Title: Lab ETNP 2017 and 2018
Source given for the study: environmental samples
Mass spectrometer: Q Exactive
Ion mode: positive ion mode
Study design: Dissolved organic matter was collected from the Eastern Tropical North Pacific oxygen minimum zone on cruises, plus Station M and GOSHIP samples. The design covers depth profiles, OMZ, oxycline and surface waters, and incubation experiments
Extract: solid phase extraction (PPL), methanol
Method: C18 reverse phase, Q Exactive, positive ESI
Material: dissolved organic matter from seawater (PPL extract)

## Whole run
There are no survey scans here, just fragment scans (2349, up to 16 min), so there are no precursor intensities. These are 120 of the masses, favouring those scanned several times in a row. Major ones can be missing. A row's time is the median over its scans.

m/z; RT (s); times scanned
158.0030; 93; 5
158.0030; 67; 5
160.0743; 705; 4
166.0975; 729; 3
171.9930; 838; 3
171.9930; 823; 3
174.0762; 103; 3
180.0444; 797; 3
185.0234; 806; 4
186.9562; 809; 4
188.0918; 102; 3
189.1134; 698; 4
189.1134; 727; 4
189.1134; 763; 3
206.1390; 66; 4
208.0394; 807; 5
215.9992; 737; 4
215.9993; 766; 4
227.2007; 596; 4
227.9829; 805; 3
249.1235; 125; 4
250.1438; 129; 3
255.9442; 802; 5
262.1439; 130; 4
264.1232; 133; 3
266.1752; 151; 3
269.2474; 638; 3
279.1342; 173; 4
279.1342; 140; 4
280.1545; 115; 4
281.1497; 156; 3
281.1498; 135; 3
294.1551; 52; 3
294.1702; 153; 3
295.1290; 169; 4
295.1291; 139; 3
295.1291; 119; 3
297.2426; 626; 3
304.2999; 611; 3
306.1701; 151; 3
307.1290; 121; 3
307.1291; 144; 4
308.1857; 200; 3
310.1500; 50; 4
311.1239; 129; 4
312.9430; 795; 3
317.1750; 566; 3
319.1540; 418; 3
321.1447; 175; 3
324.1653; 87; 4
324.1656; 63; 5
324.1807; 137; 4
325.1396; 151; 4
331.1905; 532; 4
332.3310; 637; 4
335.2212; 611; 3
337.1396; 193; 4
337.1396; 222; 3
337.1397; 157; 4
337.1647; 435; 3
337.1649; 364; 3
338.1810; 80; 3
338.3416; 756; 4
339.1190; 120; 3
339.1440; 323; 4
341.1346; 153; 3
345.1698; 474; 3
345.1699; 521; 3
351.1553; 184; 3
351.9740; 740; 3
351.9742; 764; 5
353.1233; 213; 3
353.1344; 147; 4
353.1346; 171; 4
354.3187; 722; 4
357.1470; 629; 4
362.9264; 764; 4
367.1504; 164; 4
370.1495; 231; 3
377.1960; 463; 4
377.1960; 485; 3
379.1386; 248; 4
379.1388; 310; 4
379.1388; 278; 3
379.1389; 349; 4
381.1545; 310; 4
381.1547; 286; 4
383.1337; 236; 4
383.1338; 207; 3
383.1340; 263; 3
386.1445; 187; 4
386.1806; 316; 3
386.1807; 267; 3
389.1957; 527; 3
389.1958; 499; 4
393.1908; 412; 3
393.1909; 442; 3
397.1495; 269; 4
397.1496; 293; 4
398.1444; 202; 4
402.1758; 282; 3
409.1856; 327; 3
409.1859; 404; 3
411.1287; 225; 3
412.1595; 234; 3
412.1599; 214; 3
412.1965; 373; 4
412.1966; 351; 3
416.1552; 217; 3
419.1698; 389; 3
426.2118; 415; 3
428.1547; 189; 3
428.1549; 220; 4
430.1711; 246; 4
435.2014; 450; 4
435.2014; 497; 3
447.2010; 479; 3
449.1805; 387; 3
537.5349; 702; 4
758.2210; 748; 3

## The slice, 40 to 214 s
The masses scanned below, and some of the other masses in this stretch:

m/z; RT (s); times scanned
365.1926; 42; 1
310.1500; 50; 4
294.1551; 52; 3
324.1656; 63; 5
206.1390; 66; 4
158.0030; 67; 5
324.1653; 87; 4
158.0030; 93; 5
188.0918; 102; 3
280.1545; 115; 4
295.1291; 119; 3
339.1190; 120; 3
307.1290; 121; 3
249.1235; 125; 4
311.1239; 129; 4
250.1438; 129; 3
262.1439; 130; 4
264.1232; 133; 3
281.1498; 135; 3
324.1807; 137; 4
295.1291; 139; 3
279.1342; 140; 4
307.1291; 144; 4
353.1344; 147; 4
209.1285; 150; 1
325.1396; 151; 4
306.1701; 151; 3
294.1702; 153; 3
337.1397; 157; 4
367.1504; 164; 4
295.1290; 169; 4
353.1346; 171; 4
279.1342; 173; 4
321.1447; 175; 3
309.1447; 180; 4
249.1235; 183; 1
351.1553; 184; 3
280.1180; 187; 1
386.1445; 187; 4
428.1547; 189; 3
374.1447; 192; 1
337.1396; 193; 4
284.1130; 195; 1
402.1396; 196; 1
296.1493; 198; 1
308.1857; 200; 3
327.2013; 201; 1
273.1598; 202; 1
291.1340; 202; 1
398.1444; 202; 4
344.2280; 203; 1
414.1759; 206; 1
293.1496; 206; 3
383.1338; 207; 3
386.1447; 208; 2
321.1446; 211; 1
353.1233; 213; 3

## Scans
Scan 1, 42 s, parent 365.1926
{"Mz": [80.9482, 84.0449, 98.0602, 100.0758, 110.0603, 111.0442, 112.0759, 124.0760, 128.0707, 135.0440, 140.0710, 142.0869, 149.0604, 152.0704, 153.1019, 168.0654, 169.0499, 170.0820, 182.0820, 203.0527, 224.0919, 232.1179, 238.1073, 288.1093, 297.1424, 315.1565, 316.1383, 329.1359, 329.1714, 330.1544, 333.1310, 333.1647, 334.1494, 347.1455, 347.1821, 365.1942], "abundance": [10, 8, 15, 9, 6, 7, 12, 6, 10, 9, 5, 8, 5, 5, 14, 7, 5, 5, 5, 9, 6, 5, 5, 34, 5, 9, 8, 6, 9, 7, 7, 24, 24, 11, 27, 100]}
Ion formula probably C15H29N2O8+. Another ion of the same compound would help confirm this.
Assigned peaks:
- 84.0449: C4H6NO+
- 98.0602: C5H8NO+
- 100.0758: C5H10NO+
- 110.0603: C6H8NO+
- 111.0442: C6H7O2+
- 112.0759: C6H10NO+
- 124.0760: C7H10NO+
- 128.0707: C6H10NO2+
- 135.0440: C8H7O2+
- 140.0710: C7H10NO2+
- 142.0869: C7H12NO2+
- 149.0604: C9H9O2+
- 152.0704: C8H10NO2+
- 153.1019: C8H13N2O+
- 168.0654: C8H10NO3+
- 169.0499: C8H9O4+
- 170.0820: C8H12NO3+ (C7H17NO5 lost)
- 182.0820: C9H12NO3+
- 232.1179: C10H18NO5+ (C5H11NO3 lost)
- 238.1073: C12H16NO4+
- 316.1383: C14H22NO7+
- 329.1714: C15H25N2O6+ (2 H2O lost)
- 330.1544: C15H24NO7+ (H2O + NH3 lost)
- 333.1647: C14H25N2O7+ (CH4O lost)
- 334.1494: C14H24NO8+ (CH5N lost)
- 347.1821: C15H27N2O7+ (H2O lost)
- 365.1942: C15H29N2O8+ precursor

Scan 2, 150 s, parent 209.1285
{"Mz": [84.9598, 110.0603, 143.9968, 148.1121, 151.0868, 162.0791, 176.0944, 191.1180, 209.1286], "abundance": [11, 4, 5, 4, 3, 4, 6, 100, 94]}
Ion formula probably C11H17N2O2+.
Assigned peaks:
- 110.0603: C6H8NO+ (C5H9NO lost)
- 148.1121: C10H14N+ (CH3NO2 lost)
- 191.1180: C11H15N2O+ (H2O lost)
- 209.1286: C11H17N2O2+ precursor

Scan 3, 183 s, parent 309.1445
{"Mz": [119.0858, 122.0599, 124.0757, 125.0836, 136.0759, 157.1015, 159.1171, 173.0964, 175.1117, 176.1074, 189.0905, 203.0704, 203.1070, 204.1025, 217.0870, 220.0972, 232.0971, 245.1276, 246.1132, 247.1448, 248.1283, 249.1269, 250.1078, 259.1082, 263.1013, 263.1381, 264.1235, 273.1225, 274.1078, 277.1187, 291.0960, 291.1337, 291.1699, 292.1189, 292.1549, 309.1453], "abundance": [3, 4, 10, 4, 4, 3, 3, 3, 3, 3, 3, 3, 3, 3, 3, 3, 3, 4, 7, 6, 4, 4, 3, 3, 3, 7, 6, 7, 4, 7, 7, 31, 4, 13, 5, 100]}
The ion is C15H21N2O5+.
Assigned peaks:
- 119.0858: C9H11+ (C6H10N2O5 lost)
- 122.0599: C7H8NO+ (C8H13NO4 lost)
- 124.0757: C7H10NO+ (C8H11NO4 lost)
- 136.0759: C8H10NO+ (C7H11NO4 lost)
- 157.1015: C12H13+ (C3H8N2O5 lost)
- 159.1171: C12H15+ (C3H6N2O5 lost)
- 173.0964: C12H13O+ (C3H8N2O4 lost)
- 175.1117: C12H15O+ (C3H6N2O4 lost)
- 176.1074: C11H14NO+ (C4H7NO4 lost)
- 189.0905: C12H13O2+ (C3H8N2O3 lost)
- 203.0704: C12H11O3+ (C3H10N2O2 lost)
- 203.1070: C13H15O2+ (C2H6N2O3 lost)
- 204.1025: C12H14NO2+ (C3H7NO3 lost)
- 217.0870: C13H13O3+ (C2H8N2O2 lost)
- 220.0972: C12H14NO3+ (C3H7NO2 lost)
- 232.0971: C13H14NO3+ (C2H7NO2 lost)
- 246.1132: C14H16NO3+ (CH5NO2 lost)
- 247.1448: C14H19N2O2+ (CH2O3 lost)
- 248.1283: C14H18NO3+ (CH3NO2 lost)
- 250.1078: C13H16NO4+ (C2H5NO lost)
- 259.1082: C14H15N2O3+
- 264.1235: C14H18NO4+ (CH3NO lost)
- 274.1078: C15H16NO4+ (H2O + NH3 lost)
- 277.1187: C14H17N2O4+ (CH4O lost)
- 291.1337: C15H19N2O4+ (H2O lost)
- 292.1189: C15H18NO5+ (NH3 lost)
- 309.1453: C15H21N2O5+ precursor

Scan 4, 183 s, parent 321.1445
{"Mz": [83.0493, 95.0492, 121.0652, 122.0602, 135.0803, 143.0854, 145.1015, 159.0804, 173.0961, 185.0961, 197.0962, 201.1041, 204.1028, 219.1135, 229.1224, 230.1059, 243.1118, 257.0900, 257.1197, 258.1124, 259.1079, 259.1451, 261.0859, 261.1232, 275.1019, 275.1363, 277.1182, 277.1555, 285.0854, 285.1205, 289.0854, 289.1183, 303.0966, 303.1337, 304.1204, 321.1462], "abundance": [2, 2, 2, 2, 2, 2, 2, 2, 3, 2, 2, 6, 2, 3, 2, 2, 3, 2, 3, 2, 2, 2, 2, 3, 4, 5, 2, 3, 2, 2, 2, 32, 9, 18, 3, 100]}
The ion is C16H21N2O5+.
Assigned peaks:
- 83.0493: C5H7O+
- 95.0492: C6H7O+
- 121.0652: C8H9O+
- 122.0602: C7H8NO+ (C9H13NO4 lost)
- 135.0803: C9H11O+ (C7H10N2O4 lost)
- 143.0854: C11H11+ (C5H10N2O5 lost)
- 145.1015: C11H13+ (C5H8N2O5 lost)
- 159.0804: C11H11O+ (C5H10N2O4 lost)
- 173.0961: C12H13O+ (C4H8N2O4 lost)
- 185.0961: C13H13O+ (C3H8N2O4 lost)
- 197.0962: C14H13O+ (C2H8N2O4 lost)
- 204.1028: C12H14NO2+ (C4H7NO3 lost)
- 219.1135: C12H15N2O2+ (C4H6O3 lost)
- 229.1224: C15H17O2+ (CH4N2O3 lost)
- 258.1124: C15H16NO3+ (CH5NO2 lost)
- 259.1079: C14H15N2O3+ (C2H6O2 lost)
- 259.1451: C15H19N2O2+ (CH2O3 lost)
- 261.1232: C14H17N2O3+ (C2H4O2 lost)
- 275.1019: C14H15N2O4+ (C2H6O lost)
- 277.1182: C14H17N2O4+ (C2H4O lost)
- 277.1555: C15H21N2O3+ (CO2 lost)
- 289.1183: C15H17N2O4+ (CH4O lost)
- 303.1337: C16H19N2O4+ (H2O lost)
- 321.1462: C16H21N2O5+ precursor

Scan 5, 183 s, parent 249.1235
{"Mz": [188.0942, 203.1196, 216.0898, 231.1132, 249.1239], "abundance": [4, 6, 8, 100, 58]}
Likely formula C13H16N2O3 ([M+H]+, ion C13H17N2O3+).
Assigned peaks:
- 231.1132: C13H15N2O2+ (H2O lost)
- 249.1239: C13H17N2O3+ precursor
Ranked candidates for C13H16N2O3 [M+H]+:
- Cc1c(N)c(O)c2c(C)c3n(c2c1O)CCC3O, p=5%
- Cc1c(CO)c2c(n1C)C(=O)C=C(N(C)C)C2=O, p=5%
- CC1=C(N2CC2)C(=O)C(CCO)=C(N2CC2)C1=O, p=3%
- not listed, p=87%

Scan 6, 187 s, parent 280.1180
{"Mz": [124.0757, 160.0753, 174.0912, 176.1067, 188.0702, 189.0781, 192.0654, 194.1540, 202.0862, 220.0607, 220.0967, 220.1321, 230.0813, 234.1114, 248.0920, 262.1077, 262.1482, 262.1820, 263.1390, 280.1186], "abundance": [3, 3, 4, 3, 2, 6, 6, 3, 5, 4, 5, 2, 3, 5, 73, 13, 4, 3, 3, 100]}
The ion is C14H18NO5+.
Assigned peaks:
- 160.0753: C10H10NO+ (C4H8O4 lost)
- 174.0912: C11H12NO+ (C3H6O4 lost)
- 192.0654: C10H10NO3+ (C4H8O2 lost)
- 202.0862: C12H12NO2+ (C2H6O3 lost)
- 220.0607: C11H10NO4+ (C3H8O lost)
- 220.0967: C12H14NO3+ (C2H4O2 lost)
- 230.0813: C13H12NO3+
- 248.0920: C13H14NO4+ (CH4O lost)
- 262.1077: C14H16NO4+ (H2O lost)
- 280.1186: C14H18NO5+ precursor

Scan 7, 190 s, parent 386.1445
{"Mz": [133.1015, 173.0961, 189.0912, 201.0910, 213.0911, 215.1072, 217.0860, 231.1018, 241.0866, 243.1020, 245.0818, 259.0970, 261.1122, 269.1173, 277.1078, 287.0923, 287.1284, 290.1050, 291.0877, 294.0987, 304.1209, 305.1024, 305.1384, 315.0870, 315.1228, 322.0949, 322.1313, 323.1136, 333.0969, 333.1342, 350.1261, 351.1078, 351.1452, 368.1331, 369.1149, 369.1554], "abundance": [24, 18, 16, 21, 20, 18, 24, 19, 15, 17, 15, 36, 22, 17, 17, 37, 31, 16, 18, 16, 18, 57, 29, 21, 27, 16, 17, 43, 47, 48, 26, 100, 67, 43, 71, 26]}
The ion is C17H24NO9+.
Assigned peaks:
- 133.1015: C10H13+
- 173.0961: C12H13O+
- 189.0912: C12H13O2+ (C5H11NO7 lost)
- 201.0910: C13H13O2+ (C4H11NO7 lost)
- 213.0911: C14H13O2+
- 215.1072: C14H15O2+ (C3H9NO7 lost)
- 217.0860: C13H13O3+ (C4H11NO6 lost)
- 231.1018: C14H15O3+ (C3H9NO6 lost)
- 241.0866: C15H13O3+
- 243.1020: C15H15O3+
- 245.0818: C14H13O4+
- 259.0970: C15H15O4+
- 261.1122: C15H17O4+ (C2H7NO5 lost)
- 277.1078: C15H17O5+ (C2H7NO4 lost)
- 287.0923: C16H15O5+
- 305.1024: C16H17O6+
- 315.0870: C17H15O6+
- 323.1136: C16H19O7+ (CH5NO2 lost)
- 333.0969: C17H17O7+ (2 H2O + NH3 lost)
- 351.1078: C17H19O8+ (H2O + NH3 lost)
- 368.1331: C17H22NO8+ (H2O lost)

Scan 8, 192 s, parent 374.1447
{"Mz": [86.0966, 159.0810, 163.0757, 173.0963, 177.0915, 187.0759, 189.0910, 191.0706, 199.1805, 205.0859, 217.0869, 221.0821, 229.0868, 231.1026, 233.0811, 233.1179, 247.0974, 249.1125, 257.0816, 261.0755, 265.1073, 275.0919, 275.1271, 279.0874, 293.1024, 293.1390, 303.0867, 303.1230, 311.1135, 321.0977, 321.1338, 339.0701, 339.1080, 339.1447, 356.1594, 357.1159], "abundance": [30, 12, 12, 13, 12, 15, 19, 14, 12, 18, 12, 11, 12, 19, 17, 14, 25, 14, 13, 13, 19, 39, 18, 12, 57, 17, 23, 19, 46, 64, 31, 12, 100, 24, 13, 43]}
The ion is C16H24NO9+.
Assigned peaks:
- 159.0810: C11H11O+
- 163.0757: C10H11O2+
- 173.0963: C12H13O+
- 177.0915: C11H13O2+ (C5H11NO7 lost)
- 187.0759: C12H11O2+
- 189.0910: C12H13O2+ (C4H11NO7 lost)
- 191.0706: C11H11O3+ (C5H13NO6 lost)
- 205.0859: C12H13O3+ (C4H11NO6 lost)
- 217.0869: C13H13O3+
- 229.0868: C14H13O3+
- 231.1026: C14H15O3+
- 233.0811: C13H13O4+
- 233.1179: C14H17O3+ (C2H7NO6 lost)
- 247.0974: C14H15O4+
- 249.1125: C14H17O4+ (C2H7NO5 lost)
- 257.0816: C15H13O4+
- 261.0755: C14H13O5+
- 265.1073: C14H17O5+ (C2H7NO4 lost)
- 275.0919: C15H15O5+
- 279.0874: C14H15O6+
- 293.1024: C15H17O6+
- 303.0867: C16H15O6+
- 311.1135: C15H19O7+ (CH5NO2 lost)
- 321.0977: C16H17O7+ (2 H2O + NH3 lost)
- 339.1080: C16H19O8+ (H2O + NH3 lost)

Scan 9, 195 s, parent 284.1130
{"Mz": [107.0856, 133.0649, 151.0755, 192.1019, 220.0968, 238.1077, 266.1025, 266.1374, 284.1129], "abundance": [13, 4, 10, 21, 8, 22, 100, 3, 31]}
The ion is C13H18NO6+.
Assigned peaks:
- 107.0856: C8H11+ (C5H7NO6 lost)
- 151.0755: C9H11O2+ (C4H7NO4 lost)
- 192.1019: C11H14NO2+ (C2H4O4 lost)
- 220.0968: C12H14NO3+ (CH2O2 + H2O lost)
- 238.1077: C12H16NO4+ (CH2O2 lost)
- 266.1025: C13H16NO5+ (H2O lost)
- 284.1129: C13H18NO6+ precursor

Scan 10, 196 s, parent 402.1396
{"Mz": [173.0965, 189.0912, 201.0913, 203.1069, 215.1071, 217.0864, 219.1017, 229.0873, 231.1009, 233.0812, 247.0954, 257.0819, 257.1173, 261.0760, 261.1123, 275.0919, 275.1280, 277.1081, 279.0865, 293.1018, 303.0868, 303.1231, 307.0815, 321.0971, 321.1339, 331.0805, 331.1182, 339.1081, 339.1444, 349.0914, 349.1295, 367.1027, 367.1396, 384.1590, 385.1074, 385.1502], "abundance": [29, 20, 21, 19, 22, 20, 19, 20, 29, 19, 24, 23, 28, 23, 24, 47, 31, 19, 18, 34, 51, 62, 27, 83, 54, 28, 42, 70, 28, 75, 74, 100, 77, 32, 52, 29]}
Likely formula C17H20O10 ([M+NH4]+, ion C17H24NO10+).
Assigned peaks:
- 173.0965: C12H13O+
- 189.0912: C12H13O2+
- 201.0913: C13H13O2+
- 203.1069: C13H15O2+ (C4H9NO8 lost)
- 215.1071: C14H15O2+ (C3H9NO8 lost)
- 217.0864: C13H13O3+ (C4H11NO7 lost)
- 219.1017: C13H15O3+ (C4H9NO7 lost)
- 231.1009: C14H15O3+ (C3H9NO7 lost)
- 233.0812: C13H13O4+ (C4H11NO6 lost)
- 257.0819: C15H13O4+
- 257.1173: C16H17O3+
- 261.0760: C14H13O5+
- 261.1123: C15H17O4+ (C2H7NO6 lost)
- 275.0919: C15H15O5+
- 275.1280: C16H19O4+ (CH5NO6 lost)
- 277.1081: C15H17O5+ (C2H7NO5 lost)
- 279.0865: C14H15O6+ (C3H9NO4 lost)
- 293.1018: C15H17O6+ (C2H7NO4 lost)
- 303.0868: C16H15O6+
- 307.0815: C15H15O7+
- 321.0971: C16H17O7+
- 331.0805: C17H15O7+
- 339.1081: C16H19O8+ (CH5NO2 lost)
- 349.0914: C17H17O8+ (2 H2O + NH3 lost)
- 367.1027: C17H19O9+ (H2O + NH3 lost)

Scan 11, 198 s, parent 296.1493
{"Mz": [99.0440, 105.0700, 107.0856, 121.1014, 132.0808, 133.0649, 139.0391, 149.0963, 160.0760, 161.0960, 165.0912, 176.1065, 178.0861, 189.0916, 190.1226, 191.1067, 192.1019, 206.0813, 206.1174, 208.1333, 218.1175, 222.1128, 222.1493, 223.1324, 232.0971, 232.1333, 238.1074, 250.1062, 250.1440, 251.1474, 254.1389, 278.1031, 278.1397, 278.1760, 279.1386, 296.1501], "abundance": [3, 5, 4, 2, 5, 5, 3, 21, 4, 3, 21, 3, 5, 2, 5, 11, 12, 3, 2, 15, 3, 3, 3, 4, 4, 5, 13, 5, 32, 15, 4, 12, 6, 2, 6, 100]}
Likely formula C15H21NO5 ([M+H]+, ion C15H22NO5+).
Assigned peaks:
- 99.0440: C5H7O2+ (C10H15NO3 lost)
- 105.0700: C8H9+ (C7H13NO5 lost)
- 107.0856: C8H11+ (C7H11NO5 lost)
- 121.1014: C9H13+ (C6H9NO5 lost)
- 132.0808: C9H10N+ (C6H12O5 lost)
- 133.0649: C9H9O+ (C6H13NO4 lost)
- 139.0391: C7H7O3+ (C8H15NO2 lost)
- 149.0963: C10H13O+ (C5H9NO4 lost)
- 160.0760: C10H10NO+ (C5H12O4 lost)
- 161.0960: C11H13O+ (C4H9NO4 lost)
- 165.0912: C10H13O2+ (C5H9NO3 lost)
- 176.1065: C11H14NO+ (C4H8O4 lost)
- 178.0861: C10H12NO2+ (C5H10O3 lost)
- 189.0916: C12H13O2+ (C3H9NO3 lost)
- 190.1226: C12H16NO+ (C3H6O4 lost)
- 191.1067: C12H15O2+ (C3H7NO3 lost)
- 192.1019: C11H14NO2+ (C4H8O3 lost)
- 206.0813: C11H12NO3+ (C4H10O2 lost)
- 206.1174: C12H16NO2+ (C3H6O3 lost)
- 208.1333: C12H18NO2+ (C3H4O3 lost)
- 218.1175: C13H16NO2+ (C2H6O3 lost)
- 222.1128: C12H16NO3+ (C3H6O2 lost)
- 222.1493: C13H20NO2+ (C2H2O3 lost)
- 223.1324: C13H19O3+ (C2H3NO2 lost)
- 232.0971: C13H14NO3+
- 232.1333: C14H18NO2+ (CH2O2 + H2O lost)
- 238.1074: C12H16NO4+ (C3H6O lost)
- 250.1440: C14H20NO3+ (CH2O2 lost)
- 254.1389: C13H20NO4+ (C2H2O lost)
- 278.1397: C15H20NO4+ (H2O lost)
- 296.1501: C15H22NO5+ precursor

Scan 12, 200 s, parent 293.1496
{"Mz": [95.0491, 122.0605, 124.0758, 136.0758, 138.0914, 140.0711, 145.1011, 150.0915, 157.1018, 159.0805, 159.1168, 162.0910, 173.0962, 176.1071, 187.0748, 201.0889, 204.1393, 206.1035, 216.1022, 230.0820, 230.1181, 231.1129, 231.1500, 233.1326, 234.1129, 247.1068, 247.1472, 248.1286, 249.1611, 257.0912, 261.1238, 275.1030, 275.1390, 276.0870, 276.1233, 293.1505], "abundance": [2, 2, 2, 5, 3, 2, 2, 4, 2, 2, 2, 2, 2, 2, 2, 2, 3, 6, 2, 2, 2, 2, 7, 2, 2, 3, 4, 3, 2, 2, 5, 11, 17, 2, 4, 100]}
The ion is C15H21N2O4+.
Assigned peaks:
- 95.0491: C6H7O+ (C9H14N2O3 lost)
- 122.0605: C7H8NO+ (C8H13NO3 lost)
- 124.0758: C7H10NO+ (C8H11NO3 lost)
- 136.0758: C8H10NO+ (C7H11NO3 lost)
- 138.0914: C8H12NO+ (C7H9NO3 lost)
- 140.0711: C7H10NO2+ (C8H11NO2 lost)
- 145.1011: C11H13+ (C4H8N2O4 lost)
- 150.0915: C9H12NO+ (C6H9NO3 lost)
- 157.1018: C12H13+ (C3H8N2O4 lost)
- 159.0805: C11H11O+ (C4H10N2O3 lost)
- 159.1168: C12H15+ (C3H6N2O4 lost)
- 162.0910: C10H12NO+ (C5H9NO3 lost)
- 173.0962: C12H13O+ (C3H8N2O3 lost)
- 176.1071: C11H14NO+ (C4H7NO3 lost)
- 187.0748: C12H11O2+ (C3H10N2O2 lost)
- 204.1393: C13H18NO+ (C2H3NO3 lost)
- 216.1022: C13H14NO2+ (C2H7NO2 lost)
- 230.0820: C13H12NO3+
- 230.1181: C14H16NO2+ (CH5NO2 lost)
- 231.1129: C13H15N2O2+ (C2H6O2 lost)
- 231.1500: C14H19N2O+ (CH2O3 lost)
- 234.1129: C13H16NO3+ (C2H5NO lost)
- 248.1286: C14H18NO3+ (CH3NO lost)
- 261.1238: C14H17N2O3+ (CH4O lost)
- 275.1390: C15H19N2O3+ (H2O lost)
- 276.1233: C15H18NO4+ (NH3 lost)
- 293.1505: C15H21N2O4+ precursor

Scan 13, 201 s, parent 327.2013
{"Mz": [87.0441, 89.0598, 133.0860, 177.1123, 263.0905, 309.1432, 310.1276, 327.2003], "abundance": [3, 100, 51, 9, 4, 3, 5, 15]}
[M+H]+ of C14H30O8; probably heptaethylene glycol, OCCOCCOCCOCCOCCOCCOCCO or a near isomer.
Assigned peaks:
- 89.0598: C4H9O2+
- 133.0860: C6H13O3+ (C8H18O5 lost)
- 177.1123: C8H17O4+ (C6H14O4 lost)
- 327.2003: C14H31O8+ precursor
Ranked candidates for C14H30O8 [M+H]+:
- heptaethylene glycol, OCCOCCOCCOCCOCCOCCOCCO, p=14%
- not listed, p=86%

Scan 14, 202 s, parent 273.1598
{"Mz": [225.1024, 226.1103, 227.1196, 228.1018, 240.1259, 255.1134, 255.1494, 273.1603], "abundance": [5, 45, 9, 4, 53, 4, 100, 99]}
The ion is C16H21N2O2+.
Assigned peaks:
- 225.1024: C14H13N2O+
- 226.1103: C14H14N2O+•
- 228.1018: C14H14NO2+ (C2H7N lost)
- 240.1259: C15H16N2O+•
- 255.1494: C16H19N2O+ (H2O lost)
- 273.1603: C16H21N2O2+ precursor

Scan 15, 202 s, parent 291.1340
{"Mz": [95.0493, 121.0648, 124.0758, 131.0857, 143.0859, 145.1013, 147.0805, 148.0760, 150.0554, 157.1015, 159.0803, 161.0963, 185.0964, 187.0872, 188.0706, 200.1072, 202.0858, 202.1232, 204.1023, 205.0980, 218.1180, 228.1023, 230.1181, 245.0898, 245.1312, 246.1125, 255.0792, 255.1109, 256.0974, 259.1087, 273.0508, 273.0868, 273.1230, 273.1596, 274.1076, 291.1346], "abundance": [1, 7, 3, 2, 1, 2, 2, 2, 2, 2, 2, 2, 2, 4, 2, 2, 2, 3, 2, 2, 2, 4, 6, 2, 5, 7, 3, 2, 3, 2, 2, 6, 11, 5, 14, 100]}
The ion is C15H19N2O4+.
Assigned peaks:
- 95.0493: C6H7O+ (C9H12N2O3 lost)
- 121.0648: C8H9O+ (C7H10N2O3 lost)
- 124.0758: C7H10NO+ (C8H9NO3 lost)
- 131.0857: C10H11+ (C5H8N2O4 lost)
- 143.0859: C11H11+ (C4H8N2O4 lost)
- 145.1013: C11H13+ (C4H6N2O4 lost)
- 147.0805: C10H11O+ (C5H8N2O3 lost)
- 148.0760: C9H10NO+ (C6H9NO3 lost)
- 150.0554: C8H8NO2+ (C7H11NO2 lost)
- 157.1015: C12H13+ (C3H6N2O4 lost)
- 159.0803: C11H11O+ (C4H8N2O3 lost)
- 161.0963: C11H13O+ (C4H6N2O3 lost)
- 185.0964: C13H13O+ (C2H6N2O3 lost)
- 187.0872: C11H11N2O+ (C4H8O3 lost)
- 188.0706: C11H10NO2+ (C4H9NO2 lost)
- 200.1072: C13H14NO+ (C2H5NO3 lost)
- 202.0858: C12H12NO2+ (C3H7NO2 lost)
- 202.1232: C13H16NO+ (C2H3NO3 lost)
- 204.1023: C12H14NO2+ (C3H5NO2 lost)
- 205.0980: C11H13N2O2+ (C4H6O2 lost)
- 218.1180: C13H16NO2+ (C2H3NO2 lost)
- 228.1023: C14H14NO2+ (CH5NO2 lost)
- 230.1181: C14H16NO2+ (CH3NO2 lost)
- 246.1125: C14H16NO3+ (CH3NO lost)
- 256.0974: C15H14NO3+ (H2O + NH3 lost)
- 259.1087: C14H15N2O3+ (CH4O lost)
- 273.1230: C15H17N2O3+ (H2O lost)
- 274.1076: C15H16NO4+ (NH3 lost)
- 291.1346: C15H19N2O4+ precursor

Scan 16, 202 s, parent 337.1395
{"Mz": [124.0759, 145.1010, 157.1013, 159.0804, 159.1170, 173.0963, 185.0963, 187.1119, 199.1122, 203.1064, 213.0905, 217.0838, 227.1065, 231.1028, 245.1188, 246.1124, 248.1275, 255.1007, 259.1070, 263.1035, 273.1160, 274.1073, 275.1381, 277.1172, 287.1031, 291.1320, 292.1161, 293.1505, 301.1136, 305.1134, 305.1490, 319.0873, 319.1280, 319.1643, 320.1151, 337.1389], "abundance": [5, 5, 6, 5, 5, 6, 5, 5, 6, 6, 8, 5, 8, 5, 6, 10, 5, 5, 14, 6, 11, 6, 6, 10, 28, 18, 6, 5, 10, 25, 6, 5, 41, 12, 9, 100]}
The ion is C16H21N2O6+.
Assigned peaks:
- 124.0759: C7H10NO+
- 145.1010: C11H13+ (C5H8N2O6 lost)
- 157.1013: C12H13+ (C4H8N2O6 lost)
- 159.0804: C11H11O+ (C5H10N2O5 lost)
- 159.1170: C12H15+ (C4H6N2O6 lost)
- 173.0963: C12H13O+ (C4H8N2O5 lost)
- 185.0963: C13H13O+ (C3H8N2O5 lost)
- 187.1119: C13H15O+ (C3H6N2O5 lost)
- 199.1122: C14H15O+ (C2H6N2O5 lost)
- 203.1064: C13H15O2+ (C3H6N2O4 lost)
- 213.0905: C14H13O2+ (C2H8N2O4 lost)
- 227.1065: C15H15O2+ (CH6N2O4 lost)
- 246.1124: C14H16NO3+ (C2H5NO3 lost)
- 248.1275: C14H18NO3+ (C2H3NO3 lost)
- 259.1070: C14H15N2O3+ (C2H6O3 lost)
- 263.1035: C13H15N2O4+ (C3H6O2 lost)
- 274.1073: C15H16NO4+ (CH5NO2 lost)
- 287.1031: C15H15N2O4+
- 293.1505: C15H21N2O4+ (CO2 lost)
- 305.1134: C15H17N2O5+ (CH4O lost)
- 319.1280: C16H19N2O5+ (H2O lost)
- 337.1389: C16H21N2O6+ precursor

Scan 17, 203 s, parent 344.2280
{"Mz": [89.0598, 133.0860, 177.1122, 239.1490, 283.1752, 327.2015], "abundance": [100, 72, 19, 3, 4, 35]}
Elutes with scan 13, and the two masses fit one molecule, C14H30O8, as [M+H]+ there and [M+NH4]+ here. heptaethylene glycol, OCCOCCOCCOCCOCCOCCOCCO; C14H30O8, [M+NH4]+. No standard was run. Class: Organooxygen compounds.
Assigned peaks:
- 89.0598: C4H9O2+ (*CCOCCO)
- 133.0860: C6H13O3+ (*CCOCCOCCO)
- 177.1122: C8H17O4+ (*CCOCCOCCOCCO)
- 283.1752: C12H27O7+ (*OCCOCCOCCOCCOCCOCCO)
- 327.2015: C14H31O8+ (NH3 lost)
Ranked candidates for C14H30O8 [M+NH4]+:
- heptaethylene glycol, OCCOCCOCCOCCOCCOCCOCCO, p=96%
- not listed, p=4%

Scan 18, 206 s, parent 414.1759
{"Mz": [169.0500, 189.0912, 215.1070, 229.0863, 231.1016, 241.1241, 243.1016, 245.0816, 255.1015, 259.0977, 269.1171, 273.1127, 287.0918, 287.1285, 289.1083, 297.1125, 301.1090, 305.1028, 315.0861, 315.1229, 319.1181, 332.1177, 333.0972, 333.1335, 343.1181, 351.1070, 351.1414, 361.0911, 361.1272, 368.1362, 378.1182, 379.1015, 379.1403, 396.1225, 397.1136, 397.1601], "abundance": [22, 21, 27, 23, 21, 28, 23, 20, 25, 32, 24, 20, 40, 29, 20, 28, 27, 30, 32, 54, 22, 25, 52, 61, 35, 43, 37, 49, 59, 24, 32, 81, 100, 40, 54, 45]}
Likely formula C19H24O9 ([M+NH4]+, ion C19H28NO9+).
Assigned peaks:
- 169.0500: C8H9O4+
- 189.0912: C12H13O2+
- 215.1070: C14H15O2+ (C5H13NO7 lost)
- 231.1016: C14H15O3+ (C5H13NO6 lost)
- 255.1015: C16H15O3+
- 269.1171: C17H17O3+
- 273.1127: C16H17O4+
- 287.0918: C16H15O5+
- 287.1285: C17H19O4+
- 289.1083: C16H17O5+
- 297.1125: C18H17O4+
- 305.1028: C16H17O6+
- 315.0861: C17H15O6+
- 315.1229: C18H19O5+
- 319.1181: C17H19O6+
- 333.0972: C17H17O7+
- 333.1335: C18H21O6+
- 343.1181: C19H19O6+
- 351.1070: C17H19O8+
- 361.1272: C19H21O7+ (2 H2O + NH3 lost)
- 379.1403: C19H23O8+ (H2O + NH3 lost)

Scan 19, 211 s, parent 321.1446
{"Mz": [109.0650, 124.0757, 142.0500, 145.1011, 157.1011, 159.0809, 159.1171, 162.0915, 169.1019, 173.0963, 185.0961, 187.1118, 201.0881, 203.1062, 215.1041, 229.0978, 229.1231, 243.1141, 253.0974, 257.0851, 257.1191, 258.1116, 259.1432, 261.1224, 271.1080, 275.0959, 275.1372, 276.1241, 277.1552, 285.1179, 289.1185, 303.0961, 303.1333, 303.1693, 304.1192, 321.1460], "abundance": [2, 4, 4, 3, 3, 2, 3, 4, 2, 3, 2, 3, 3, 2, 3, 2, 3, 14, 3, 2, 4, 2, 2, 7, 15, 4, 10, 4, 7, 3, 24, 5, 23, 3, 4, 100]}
The ion is C16H21N2O5+.
Assigned peaks:
- 109.0650: C7H9O+
- 124.0757: C7H10NO+ (C9H11NO4 lost)
- 142.0500: C6H8NO3+ (C10H13NO2 lost)
- 145.1011: C11H13+ (C5H8N2O5 lost)
- 157.1011: C12H13+ (C4H8N2O5 lost)
- 159.0809: C11H11O+ (C5H10N2O4 lost)
- 159.1171: C12H15+ (C4H6N2O5 lost)
- 162.0915: C10H12NO+ (C6H9NO4 lost)
- 169.1019: C13H13+ (C3H8N2O5 lost)
- 173.0963: C12H13O+ (C4H8N2O4 lost)
- 185.0961: C13H13O+ (C3H8N2O4 lost)
- 187.1118: C13H15O+ (C3H6N2O4 lost)
- 201.0881: C8H13N2O4+ (C8H8O lost)
- 203.1062: C13H15O2+ (C3H6N2O3 lost)
- 229.0978: C13H13N2O2+ (C3H8O3 lost)
- 229.1231: C15H17O2+ (CH4N2O3 lost)
- 253.0974: C15H13N2O2+
- 271.1080: C15H15N2O3+
- 276.1241: C15H18NO4+ (CH3NO lost)
- 277.1552: C15H21N2O3+ (CO2 lost)
- 289.1185: C15H17N2O4+ (CH4O lost)
- 303.1333: C16H19N2O4+ (H2O lost)
- 304.1192: C16H18NO5+ (NH3 lost)
- 321.1460: C16H21N2O5+ precursor

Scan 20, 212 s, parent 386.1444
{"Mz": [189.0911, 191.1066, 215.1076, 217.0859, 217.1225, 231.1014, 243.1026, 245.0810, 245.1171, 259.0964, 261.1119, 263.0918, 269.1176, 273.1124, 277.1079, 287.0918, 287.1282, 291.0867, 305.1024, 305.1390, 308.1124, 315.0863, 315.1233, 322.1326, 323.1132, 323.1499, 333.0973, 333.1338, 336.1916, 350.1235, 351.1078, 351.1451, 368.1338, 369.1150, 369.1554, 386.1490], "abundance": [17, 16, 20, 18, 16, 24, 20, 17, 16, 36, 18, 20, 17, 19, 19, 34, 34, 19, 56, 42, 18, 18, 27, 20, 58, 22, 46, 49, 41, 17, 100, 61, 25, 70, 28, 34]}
The ion is C17H24NO9+.
Assigned peaks:
- 189.0911: C12H13O2+ (C5H11NO7 lost)
- 191.1066: C12H15O2+ (C5H9NO7 lost)
- 215.1076: C14H15O2+ (C3H9NO7 lost)
- 217.0859: C13H13O3+ (C4H11NO6 lost)
- 217.1225: C14H17O2+ (C3H7NO7 lost)
- 231.1014: C14H15O3+ (C3H9NO6 lost)
- 243.1026: C15H15O3+
- 245.0810: C14H13O4+
- 245.1171: C15H17O3+ (C2H7NO6 lost)
- 259.0964: C15H15O4+
- 261.1119: C15H17O4+ (C2H7NO5 lost)
- 263.0918: C14H15O5+ (C3H9NO4 lost)
- 273.1124: C16H17O4+
- 277.1079: C15H17O5+ (C2H7NO4 lost)
- 287.0918: C16H15O5+
- 291.0867: C15H15O6+
- 305.1024: C16H17O6+
- 308.1124: C15H18NO6+ (C2H6O3 lost)
- 315.0863: C17H15O6+
- 323.1132: C16H19O7+ (CH5NO2 lost)
- 333.0973: C17H17O7+ (2 H2O + NH3 lost)
- 350.1235: C17H20NO7+ (2 H2O lost)
- 351.1078: C17H19O8+ (H2O + NH3 lost)
- 368.1338: C17H22NO8+ (H2O lost)
- 386.1490: C17H24NO9+ precursor

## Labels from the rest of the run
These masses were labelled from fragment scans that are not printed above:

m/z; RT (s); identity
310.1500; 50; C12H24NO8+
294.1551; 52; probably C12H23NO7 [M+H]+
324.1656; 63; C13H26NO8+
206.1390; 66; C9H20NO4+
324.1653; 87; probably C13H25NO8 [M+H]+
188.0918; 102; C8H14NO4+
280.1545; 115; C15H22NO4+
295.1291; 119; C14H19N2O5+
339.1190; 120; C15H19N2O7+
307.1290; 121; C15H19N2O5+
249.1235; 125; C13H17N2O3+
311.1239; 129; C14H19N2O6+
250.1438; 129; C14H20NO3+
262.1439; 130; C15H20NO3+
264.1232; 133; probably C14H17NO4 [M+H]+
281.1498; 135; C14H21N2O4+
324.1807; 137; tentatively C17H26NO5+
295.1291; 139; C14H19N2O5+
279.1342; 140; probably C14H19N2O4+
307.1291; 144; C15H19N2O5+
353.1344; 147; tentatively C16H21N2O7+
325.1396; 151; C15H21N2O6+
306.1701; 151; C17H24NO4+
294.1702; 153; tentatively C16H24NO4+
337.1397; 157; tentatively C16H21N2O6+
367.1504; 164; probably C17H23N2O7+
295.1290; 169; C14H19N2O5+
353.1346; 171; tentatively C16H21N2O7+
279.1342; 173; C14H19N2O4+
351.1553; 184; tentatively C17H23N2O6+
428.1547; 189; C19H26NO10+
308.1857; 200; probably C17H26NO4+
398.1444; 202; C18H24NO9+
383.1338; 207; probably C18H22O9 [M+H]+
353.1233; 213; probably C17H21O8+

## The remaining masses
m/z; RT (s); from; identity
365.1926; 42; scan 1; tentatively C15H29N2O8+
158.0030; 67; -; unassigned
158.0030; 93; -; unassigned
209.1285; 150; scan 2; tentatively C11H17N2O2+
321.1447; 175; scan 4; C16H21N2O5+
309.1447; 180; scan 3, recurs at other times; C15H21N2O5+ (perhaps background, or a peak's tail)
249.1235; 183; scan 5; probably C13H16N2O3 [M+H]+
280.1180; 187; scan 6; C14H18NO5+
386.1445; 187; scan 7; C17H24NO9+
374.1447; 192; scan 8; C16H24NO9+
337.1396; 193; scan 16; C16H21N2O6+
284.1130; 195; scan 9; C13H18NO6+
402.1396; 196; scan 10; probably C17H20O10 [M+NH4]+
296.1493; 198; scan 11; probably C15H21NO5 [M+H]+
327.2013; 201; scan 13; likely heptaethylene glycol or an isomer, C14H30O8 [M+H]+, usually a lab contaminant
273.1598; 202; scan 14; C16H21N2O2+
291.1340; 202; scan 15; C15H19N2O4+
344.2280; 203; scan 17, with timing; probably [M+NH4]+ of the molecule that gives 327.2013 (likely heptaethylene glycol or an isomer), usually a lab contaminant
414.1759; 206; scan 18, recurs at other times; probably C19H24O9 [M+NH4]+ (perhaps background, or a peak's tail)
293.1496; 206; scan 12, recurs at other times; C15H21N2O4+ (perhaps background, or a peak's tail)
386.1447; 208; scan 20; C17H24NO9+
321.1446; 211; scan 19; C16H21N2O5+

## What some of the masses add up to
- At 201 s, 2 masses probably come from one molecule, likely heptaethylene glycol or an isomer (C14H30O8), usually a lab contaminant: 327.2013 [M+H]+ and 344.2280 [M+NH4]+.